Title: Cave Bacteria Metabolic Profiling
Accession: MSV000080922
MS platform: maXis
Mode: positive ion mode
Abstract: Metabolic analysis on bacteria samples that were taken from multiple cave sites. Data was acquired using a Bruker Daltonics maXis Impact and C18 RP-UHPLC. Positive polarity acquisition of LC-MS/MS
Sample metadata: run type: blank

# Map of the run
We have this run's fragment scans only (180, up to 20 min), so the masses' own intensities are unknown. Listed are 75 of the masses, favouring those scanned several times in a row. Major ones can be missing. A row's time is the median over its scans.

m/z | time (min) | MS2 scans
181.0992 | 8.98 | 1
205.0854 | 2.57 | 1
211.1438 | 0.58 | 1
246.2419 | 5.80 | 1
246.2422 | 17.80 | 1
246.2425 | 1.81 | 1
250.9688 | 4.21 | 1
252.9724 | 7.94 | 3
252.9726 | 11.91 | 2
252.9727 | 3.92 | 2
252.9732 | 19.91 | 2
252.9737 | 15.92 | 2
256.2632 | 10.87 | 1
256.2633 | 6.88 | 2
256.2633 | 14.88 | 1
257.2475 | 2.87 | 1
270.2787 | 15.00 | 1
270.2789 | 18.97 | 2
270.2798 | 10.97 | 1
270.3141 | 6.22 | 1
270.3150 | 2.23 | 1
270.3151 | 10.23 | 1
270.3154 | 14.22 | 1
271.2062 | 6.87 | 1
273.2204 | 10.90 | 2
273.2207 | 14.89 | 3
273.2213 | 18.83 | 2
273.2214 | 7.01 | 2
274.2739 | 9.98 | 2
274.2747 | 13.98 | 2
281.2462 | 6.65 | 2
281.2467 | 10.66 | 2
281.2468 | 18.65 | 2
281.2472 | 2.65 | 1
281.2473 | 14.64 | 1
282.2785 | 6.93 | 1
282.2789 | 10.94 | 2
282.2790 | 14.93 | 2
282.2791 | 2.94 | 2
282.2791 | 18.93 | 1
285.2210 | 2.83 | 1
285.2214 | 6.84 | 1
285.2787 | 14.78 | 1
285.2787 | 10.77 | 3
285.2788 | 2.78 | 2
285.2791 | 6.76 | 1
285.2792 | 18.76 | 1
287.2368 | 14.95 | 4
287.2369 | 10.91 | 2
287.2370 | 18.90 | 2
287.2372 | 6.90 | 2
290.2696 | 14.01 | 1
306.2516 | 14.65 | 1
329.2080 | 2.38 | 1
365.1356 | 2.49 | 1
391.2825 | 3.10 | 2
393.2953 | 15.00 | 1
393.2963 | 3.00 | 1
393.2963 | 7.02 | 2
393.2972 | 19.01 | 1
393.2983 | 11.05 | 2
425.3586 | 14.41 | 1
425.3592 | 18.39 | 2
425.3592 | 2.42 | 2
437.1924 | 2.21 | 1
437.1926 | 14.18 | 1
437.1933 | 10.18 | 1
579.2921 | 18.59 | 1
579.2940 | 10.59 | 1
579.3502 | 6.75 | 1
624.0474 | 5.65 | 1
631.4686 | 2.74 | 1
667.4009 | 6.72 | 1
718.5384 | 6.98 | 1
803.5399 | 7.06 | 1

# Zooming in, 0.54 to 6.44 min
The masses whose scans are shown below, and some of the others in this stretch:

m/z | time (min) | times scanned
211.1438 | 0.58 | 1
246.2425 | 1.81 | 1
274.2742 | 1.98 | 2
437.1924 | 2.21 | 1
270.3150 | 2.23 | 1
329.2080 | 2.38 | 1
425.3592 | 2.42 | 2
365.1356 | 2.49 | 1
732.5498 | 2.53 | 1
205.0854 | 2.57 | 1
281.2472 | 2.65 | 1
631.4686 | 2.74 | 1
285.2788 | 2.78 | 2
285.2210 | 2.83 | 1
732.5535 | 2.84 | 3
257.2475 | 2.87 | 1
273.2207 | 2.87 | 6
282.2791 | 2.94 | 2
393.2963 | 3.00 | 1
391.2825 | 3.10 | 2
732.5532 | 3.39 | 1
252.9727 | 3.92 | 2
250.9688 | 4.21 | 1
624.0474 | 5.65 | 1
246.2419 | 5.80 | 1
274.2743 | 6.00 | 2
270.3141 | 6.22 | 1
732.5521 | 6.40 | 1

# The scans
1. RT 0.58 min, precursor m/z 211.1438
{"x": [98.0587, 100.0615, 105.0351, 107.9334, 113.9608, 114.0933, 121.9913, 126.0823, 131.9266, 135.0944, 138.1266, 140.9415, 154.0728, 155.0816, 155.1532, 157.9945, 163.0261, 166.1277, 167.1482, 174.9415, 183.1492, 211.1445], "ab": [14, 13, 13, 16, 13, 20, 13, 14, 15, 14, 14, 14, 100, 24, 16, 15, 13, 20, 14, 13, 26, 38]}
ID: [M+H]+ of C11H18N2O2; a weak lead is Cyclo(proline-leucine), CC(C)CC1NC(=O)C2CCCN2C1=O or something close to it. Much of the strong signal is not assigned to this ion.

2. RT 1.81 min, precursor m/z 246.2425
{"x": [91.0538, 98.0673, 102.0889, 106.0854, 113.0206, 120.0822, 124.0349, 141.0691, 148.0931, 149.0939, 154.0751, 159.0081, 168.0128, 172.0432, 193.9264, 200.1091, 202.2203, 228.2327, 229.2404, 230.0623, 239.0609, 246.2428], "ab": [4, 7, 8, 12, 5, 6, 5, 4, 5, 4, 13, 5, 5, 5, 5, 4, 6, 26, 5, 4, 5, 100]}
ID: Best ion formula, uncertain: C14H32NO2+.

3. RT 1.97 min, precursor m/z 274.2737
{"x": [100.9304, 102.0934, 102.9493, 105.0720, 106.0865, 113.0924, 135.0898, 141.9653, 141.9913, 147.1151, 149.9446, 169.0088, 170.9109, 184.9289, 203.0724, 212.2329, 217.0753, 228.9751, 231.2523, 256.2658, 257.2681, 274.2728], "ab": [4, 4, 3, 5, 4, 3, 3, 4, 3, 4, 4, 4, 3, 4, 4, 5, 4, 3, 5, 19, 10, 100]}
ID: Best ion formula, uncertain: C16H36NO2+.

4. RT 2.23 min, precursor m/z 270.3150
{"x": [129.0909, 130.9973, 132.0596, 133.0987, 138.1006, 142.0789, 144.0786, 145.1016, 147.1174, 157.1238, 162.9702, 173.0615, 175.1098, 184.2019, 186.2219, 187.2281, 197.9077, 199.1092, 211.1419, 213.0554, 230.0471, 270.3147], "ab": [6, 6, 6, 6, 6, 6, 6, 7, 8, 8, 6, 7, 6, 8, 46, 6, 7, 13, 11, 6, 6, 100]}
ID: Best ion formula, uncertain: C18H40N+.

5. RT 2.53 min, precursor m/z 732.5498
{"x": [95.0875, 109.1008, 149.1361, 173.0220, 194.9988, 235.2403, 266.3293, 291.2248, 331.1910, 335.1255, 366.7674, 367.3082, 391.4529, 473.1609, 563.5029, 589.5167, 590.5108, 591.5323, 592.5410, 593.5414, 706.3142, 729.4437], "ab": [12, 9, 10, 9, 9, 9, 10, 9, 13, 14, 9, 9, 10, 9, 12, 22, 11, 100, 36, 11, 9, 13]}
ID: Lipid: PE 35:1 (C40H78NO8P, [M+H]+).
Assigned peaks:
  95.0875 = C7H11+
  109.1008 = C8H13+
  235.2403 = C17H31+
  563.5029 = C36H67O4+
  591.5323 = C38H71O4+
  592.5410 = C34H75NO4P+

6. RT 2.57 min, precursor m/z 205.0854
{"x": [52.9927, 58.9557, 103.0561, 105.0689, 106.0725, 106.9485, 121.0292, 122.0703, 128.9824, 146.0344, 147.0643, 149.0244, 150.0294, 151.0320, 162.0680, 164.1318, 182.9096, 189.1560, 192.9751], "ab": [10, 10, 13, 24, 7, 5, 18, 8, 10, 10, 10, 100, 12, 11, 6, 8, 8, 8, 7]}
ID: Best ion formula, uncertain: C12H13O3+.
Assigned peaks:
  103.0561 = C8H7+
  105.0689 = C8H9+
  121.0292 = C7H5O2+ loss of C5H8O
  149.0244 = C8H5O3+ loss of C4H8

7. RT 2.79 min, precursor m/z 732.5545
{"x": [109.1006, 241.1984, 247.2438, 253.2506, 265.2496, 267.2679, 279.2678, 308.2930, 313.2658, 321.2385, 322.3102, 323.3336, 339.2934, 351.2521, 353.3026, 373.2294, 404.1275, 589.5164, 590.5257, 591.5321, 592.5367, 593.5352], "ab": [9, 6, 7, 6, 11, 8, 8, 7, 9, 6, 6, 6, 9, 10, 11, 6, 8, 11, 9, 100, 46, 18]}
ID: Level 3: PE 35:1 | C40H78NO8P | [M+H]+.
Assigned peaks:
  109.1006 = C8H13+
  247.2438 = C18H31+
  253.2506 = C17H33O+
  265.2496 = C18H33O+
  267.2679 = C18H35O+
  279.2678 = C19H35O+
  308.2930 = C20H38NO+
  322.3102 = C21H40NO+
  323.3336 = C22H43O+
  351.2521 = C21H35O4+
  353.3026 = C22H41O3+
  590.5257 = C34H73NO4P+
  591.5321 = C38H71O4+

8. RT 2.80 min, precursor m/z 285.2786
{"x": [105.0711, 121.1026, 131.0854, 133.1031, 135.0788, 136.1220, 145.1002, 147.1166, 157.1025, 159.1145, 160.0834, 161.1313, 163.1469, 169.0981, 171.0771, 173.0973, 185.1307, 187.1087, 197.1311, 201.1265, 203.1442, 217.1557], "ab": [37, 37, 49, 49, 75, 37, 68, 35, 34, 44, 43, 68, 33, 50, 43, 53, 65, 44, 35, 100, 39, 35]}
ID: No annotation.

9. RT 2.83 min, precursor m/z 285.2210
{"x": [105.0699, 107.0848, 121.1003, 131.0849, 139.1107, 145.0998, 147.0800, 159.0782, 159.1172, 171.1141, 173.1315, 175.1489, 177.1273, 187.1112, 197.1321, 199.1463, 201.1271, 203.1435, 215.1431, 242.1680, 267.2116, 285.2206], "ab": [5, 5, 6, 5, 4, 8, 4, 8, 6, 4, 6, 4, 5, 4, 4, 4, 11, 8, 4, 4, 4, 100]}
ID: Ion formula C20H29O+; adduct and structure open.
Assigned peaks:
  105.0699 = C8H9+
  107.0848 = C8H11+
  121.1003 = C9H13+
  131.0849 = C10H11+
  139.1107 = C9H15O+
  145.0998 = C11H13+
  147.0800 = C10H11O+
  159.1172 = C12H15+
  173.1315 = C13H17+
  175.1489 = C13H19+
  177.1273 = C12H17O+
  187.1112 = C13H15O+ loss of C7H14
  197.1321 = C15H17+ loss of C5H12O
  199.1463 = C15H19+ loss of C5H10O
  201.1271 = C14H17O+ loss of C6H12
  203.1435 = C14H19O+ loss of C6H10
  215.1431 = C15H19O+ loss of C5H10
  267.2116 = C20H27+ loss of H2O
  285.2206 = C20H29O+ (precursor)
Ranked candidates for C20H28O [M+H]+:
  3,4-didehydro retinol, CC(C=CC1=C(C)C=CCC1(C)C)=CC=CC(C)=CCO (0.12)
  other (0.88)

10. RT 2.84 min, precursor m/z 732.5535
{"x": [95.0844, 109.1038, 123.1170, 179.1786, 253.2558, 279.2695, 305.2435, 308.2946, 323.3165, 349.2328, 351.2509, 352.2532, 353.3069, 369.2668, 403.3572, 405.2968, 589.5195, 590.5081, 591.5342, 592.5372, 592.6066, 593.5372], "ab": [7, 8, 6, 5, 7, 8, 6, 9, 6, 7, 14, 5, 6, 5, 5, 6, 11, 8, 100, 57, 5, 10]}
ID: Level 3: PE 35:1 | C40H78NO8P | [M+H]+.
Assigned peaks:
  95.0844 = C7H11+
  123.1170 = C9H15+
  179.1786 = C13H23+
  279.2695 = C19H35O+
  308.2946 = C20H38NO+
  351.2509 = C21H35O4+
  353.3069 = C22H41O3+
  403.3572 = C27H47O2+
  589.5195 = C38H69O4+
  591.5342 = C38H71O4+
  592.6066 = C39H78NO2+

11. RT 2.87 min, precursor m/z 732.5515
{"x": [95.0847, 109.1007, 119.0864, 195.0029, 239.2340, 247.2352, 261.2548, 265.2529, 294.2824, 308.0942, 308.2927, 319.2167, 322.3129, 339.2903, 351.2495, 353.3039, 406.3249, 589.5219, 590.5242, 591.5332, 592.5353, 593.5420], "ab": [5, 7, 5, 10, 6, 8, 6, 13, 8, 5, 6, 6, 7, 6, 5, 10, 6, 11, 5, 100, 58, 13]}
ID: Fragments are those of a phosphatidylethanolamine. Mass fits PE 35:1, C40H78NO8P, as [M+H]+.
Assigned peaks:
  95.0847 = C7H11+
  109.1007 = C8H13+
  119.0864 = C9H11+
  261.2548 = C19H33+
  265.2529 = C18H33O+
  294.2824 = C19H36NO+
  308.2927 = C20H38NO+
  322.3129 = C21H40NO+
  339.2903 = C21H39O3+
  351.2495 = C21H35O4+
  353.3039 = C22H41O3+
  589.5219 = C38H69O4+
  590.5242 = C34H73NO4P+
  591.5332 = C38H71O4+

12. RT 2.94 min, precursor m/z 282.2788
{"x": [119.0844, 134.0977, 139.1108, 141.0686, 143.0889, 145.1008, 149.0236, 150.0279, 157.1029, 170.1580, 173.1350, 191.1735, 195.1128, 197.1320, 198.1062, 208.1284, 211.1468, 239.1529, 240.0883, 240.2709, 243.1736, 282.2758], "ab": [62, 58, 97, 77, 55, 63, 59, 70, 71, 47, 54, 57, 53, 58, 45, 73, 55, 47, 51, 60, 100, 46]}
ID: Best ion formula, uncertain: C18H36NO+. Much of the strong signal is not assigned to this ion.

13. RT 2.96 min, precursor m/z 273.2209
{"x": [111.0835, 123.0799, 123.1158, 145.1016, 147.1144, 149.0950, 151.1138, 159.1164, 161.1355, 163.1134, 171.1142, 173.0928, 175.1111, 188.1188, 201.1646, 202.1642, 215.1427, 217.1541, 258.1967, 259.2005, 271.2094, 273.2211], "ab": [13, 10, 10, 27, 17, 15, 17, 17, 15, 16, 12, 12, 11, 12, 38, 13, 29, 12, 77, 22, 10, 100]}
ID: Ion formula C19H29O+; adduct and structure open.
Assigned peaks:
  123.0799 = C8H11O+
  123.1158 = C9H15+
  145.1016 = C11H13+
  149.0950 = C10H13O+
  159.1164 = C12H15+
  163.1134 = C11H15O+
  175.1111 = C12H15O+ loss of C7H14
  201.1646 = C15H21+ loss of C4H8O
  215.1427 = C15H19O+ loss of C4H10
  273.2211 = C19H29O+ (precursor)

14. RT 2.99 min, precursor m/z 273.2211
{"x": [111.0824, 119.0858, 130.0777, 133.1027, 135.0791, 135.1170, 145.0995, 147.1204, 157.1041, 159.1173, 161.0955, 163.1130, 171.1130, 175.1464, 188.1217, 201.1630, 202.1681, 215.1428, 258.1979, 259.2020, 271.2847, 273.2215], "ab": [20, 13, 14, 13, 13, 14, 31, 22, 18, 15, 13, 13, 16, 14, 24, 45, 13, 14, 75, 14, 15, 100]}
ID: Ion formula C19H29O+; adduct and structure open.
Assigned peaks:
  111.0824 = C7H11O+
  119.0858 = C9H11+
  133.1027 = C10H13+
  135.0791 = C9H11O+
  135.1170 = C10H15+
  145.0995 = C11H13+
  159.1173 = C12H15+
  161.0955 = C11H13O+
  163.1130 = C11H15O+
  175.1464 = C13H19+ loss of C6H10O
  201.1630 = C15H21+ loss of C4H8O
  215.1428 = C15H19O+ loss of C4H10
  273.2215 = C19H29O+ (precursor)

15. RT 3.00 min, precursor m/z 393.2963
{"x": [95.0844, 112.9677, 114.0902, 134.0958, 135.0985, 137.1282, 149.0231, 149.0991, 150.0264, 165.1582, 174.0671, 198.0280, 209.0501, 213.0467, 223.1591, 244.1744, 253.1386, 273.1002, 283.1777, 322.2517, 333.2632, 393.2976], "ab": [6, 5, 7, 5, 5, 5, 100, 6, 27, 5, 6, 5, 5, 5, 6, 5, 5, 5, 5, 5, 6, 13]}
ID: Best ion formula, uncertain: C22H42NaO4+. A better scan would help confirm this.

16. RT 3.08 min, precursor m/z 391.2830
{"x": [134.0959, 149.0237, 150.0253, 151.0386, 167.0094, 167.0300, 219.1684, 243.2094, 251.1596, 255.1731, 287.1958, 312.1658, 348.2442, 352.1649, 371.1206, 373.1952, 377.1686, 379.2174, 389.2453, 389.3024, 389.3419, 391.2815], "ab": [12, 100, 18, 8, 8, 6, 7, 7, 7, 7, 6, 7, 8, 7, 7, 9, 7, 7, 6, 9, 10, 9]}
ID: Ion formula C24H39O4+; adduct and structure open. Likely class: Benzene and substituted derivatives.
Assigned peaks:
  149.0237 = C8H5O3+
  151.0386 = C8H7O3+
  243.2094 = C18H27+
  391.2815 = C24H39O4+ (precursor)

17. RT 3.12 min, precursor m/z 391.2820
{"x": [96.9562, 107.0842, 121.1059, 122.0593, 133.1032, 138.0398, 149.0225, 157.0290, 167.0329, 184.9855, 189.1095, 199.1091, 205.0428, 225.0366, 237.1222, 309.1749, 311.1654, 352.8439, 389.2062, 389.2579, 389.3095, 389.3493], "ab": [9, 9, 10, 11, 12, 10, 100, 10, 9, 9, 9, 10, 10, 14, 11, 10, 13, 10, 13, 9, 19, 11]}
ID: Best ion formula, uncertain: C24H39O4+. A better scan would help confirm this.

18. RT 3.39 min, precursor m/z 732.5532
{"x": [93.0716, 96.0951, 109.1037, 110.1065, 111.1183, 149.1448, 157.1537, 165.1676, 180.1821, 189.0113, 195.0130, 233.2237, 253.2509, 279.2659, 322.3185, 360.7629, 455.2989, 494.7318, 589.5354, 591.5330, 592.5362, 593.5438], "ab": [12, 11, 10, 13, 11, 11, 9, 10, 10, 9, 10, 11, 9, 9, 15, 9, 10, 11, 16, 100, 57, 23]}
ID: Fragments are those of a phosphatidylethanolamine. Mass fits PE 35:1, C40H78NO8P, as [M+H]+.
Assigned peaks:
  93.0716 = C7H9+
  111.1183 = C8H15+
  253.2509 = C17H33O+
  279.2659 = C19H35O+
  591.5330 = C38H71O4+

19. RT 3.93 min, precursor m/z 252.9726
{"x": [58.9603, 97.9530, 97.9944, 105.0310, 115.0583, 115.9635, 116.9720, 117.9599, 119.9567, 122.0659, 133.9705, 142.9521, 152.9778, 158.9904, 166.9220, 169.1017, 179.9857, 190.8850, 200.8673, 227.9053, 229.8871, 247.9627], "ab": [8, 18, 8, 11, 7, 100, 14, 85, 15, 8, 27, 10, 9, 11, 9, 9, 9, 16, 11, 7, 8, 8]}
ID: Likely inorganic or metal-containing ion. A better scan would help confirm this.

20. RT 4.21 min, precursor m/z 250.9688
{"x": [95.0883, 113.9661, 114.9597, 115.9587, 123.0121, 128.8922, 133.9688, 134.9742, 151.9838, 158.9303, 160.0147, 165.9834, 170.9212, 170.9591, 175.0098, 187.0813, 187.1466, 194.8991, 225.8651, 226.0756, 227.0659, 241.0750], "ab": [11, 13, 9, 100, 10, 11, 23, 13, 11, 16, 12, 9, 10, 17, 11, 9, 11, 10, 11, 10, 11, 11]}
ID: Ranked ion formulas (unconfirmed): C7H8ClN2O2S2+ 0.14.

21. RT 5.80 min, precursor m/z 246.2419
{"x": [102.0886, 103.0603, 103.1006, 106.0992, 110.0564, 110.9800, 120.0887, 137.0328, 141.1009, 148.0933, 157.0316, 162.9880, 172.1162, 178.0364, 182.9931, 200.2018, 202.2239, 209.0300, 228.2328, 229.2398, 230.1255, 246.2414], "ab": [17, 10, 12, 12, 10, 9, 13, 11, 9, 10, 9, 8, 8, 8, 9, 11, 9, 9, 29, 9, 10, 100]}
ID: Best ion formula, uncertain: C14H32NO2+.

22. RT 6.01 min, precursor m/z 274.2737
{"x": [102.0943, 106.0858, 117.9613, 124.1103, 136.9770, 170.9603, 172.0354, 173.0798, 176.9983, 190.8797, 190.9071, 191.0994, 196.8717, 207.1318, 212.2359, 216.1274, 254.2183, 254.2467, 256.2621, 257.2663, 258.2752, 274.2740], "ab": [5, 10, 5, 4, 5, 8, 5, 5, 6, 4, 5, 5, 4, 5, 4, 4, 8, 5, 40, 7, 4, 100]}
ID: Best ion formula, uncertain: C16H36NO2+.

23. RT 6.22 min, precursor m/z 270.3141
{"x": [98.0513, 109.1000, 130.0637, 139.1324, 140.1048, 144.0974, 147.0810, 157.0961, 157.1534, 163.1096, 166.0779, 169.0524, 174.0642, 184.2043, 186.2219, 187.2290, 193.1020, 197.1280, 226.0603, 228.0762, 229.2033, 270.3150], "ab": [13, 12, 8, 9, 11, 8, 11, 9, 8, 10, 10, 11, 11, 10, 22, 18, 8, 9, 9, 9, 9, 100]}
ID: Best ion formula, uncertain: C18H40N+.

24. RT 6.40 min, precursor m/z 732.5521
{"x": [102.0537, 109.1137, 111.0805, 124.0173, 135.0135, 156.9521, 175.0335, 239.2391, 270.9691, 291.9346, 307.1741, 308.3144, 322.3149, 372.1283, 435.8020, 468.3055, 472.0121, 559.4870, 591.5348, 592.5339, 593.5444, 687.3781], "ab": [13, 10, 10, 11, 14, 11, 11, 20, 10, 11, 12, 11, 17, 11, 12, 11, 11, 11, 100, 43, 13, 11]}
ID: [M+H]+ of PE 35:1, C40H78NO8P (rule-based lipid annotation). Sum composition; the individual chains are not resolved.
Assigned peaks:
  102.0537 = C4H8NO2+
  111.0805 = C7H11O+
  156.9521 = CH2O7P+
  239.2391 = C16H31O+
  468.3055 = C22H47NO7P+
  591.5348 = C38H71O4+
  592.5339 = C37H70NO4+

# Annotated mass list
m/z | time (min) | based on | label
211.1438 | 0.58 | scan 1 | tentatively Cyclo(proline-leucine) or an isomer, C11H18N2O2 [M+H]+ (the spectrum may be mixed)
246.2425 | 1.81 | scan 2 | tentatively C14H32NO2+
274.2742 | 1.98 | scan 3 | tentatively C16H36NO2+
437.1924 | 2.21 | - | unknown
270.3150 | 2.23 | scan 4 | tentatively C18H40N+
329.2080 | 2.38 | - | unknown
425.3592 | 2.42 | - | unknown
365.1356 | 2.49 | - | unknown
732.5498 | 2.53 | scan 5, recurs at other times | PE 35:1, C40H78NO8P [M+H]+ (perhaps background, or a peak's tail)
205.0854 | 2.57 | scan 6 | tentatively C12H13O3+
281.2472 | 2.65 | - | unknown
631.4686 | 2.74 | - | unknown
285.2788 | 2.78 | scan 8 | unknown
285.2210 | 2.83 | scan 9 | C20H29O+
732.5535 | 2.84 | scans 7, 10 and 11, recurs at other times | PE 35:1, C40H78NO8P [M+H]+ (perhaps background, or a peak's tail)
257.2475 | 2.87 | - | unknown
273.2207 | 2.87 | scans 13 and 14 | C19H29O+
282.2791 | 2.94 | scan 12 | tentatively C18H36NO+ (the spectrum may be mixed)
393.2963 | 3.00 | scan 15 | tentatively C22H42NaO4+
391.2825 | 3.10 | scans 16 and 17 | C24H39O4+
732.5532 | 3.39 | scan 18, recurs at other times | PE 35:1, C40H78NO8P [M+H]+ (perhaps background, or a peak's tail)
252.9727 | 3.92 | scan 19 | probably an inorganic or metal-containing ion
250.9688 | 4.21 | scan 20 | unknown
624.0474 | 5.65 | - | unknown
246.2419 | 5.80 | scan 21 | tentatively C14H32NO2+
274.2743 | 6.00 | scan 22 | tentatively C16H36NO2+
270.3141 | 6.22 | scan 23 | tentatively C18H40N+
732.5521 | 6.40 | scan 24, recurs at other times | PE 35:1, C40H78NO8P [M+H]+ (perhaps background, or a peak's tail)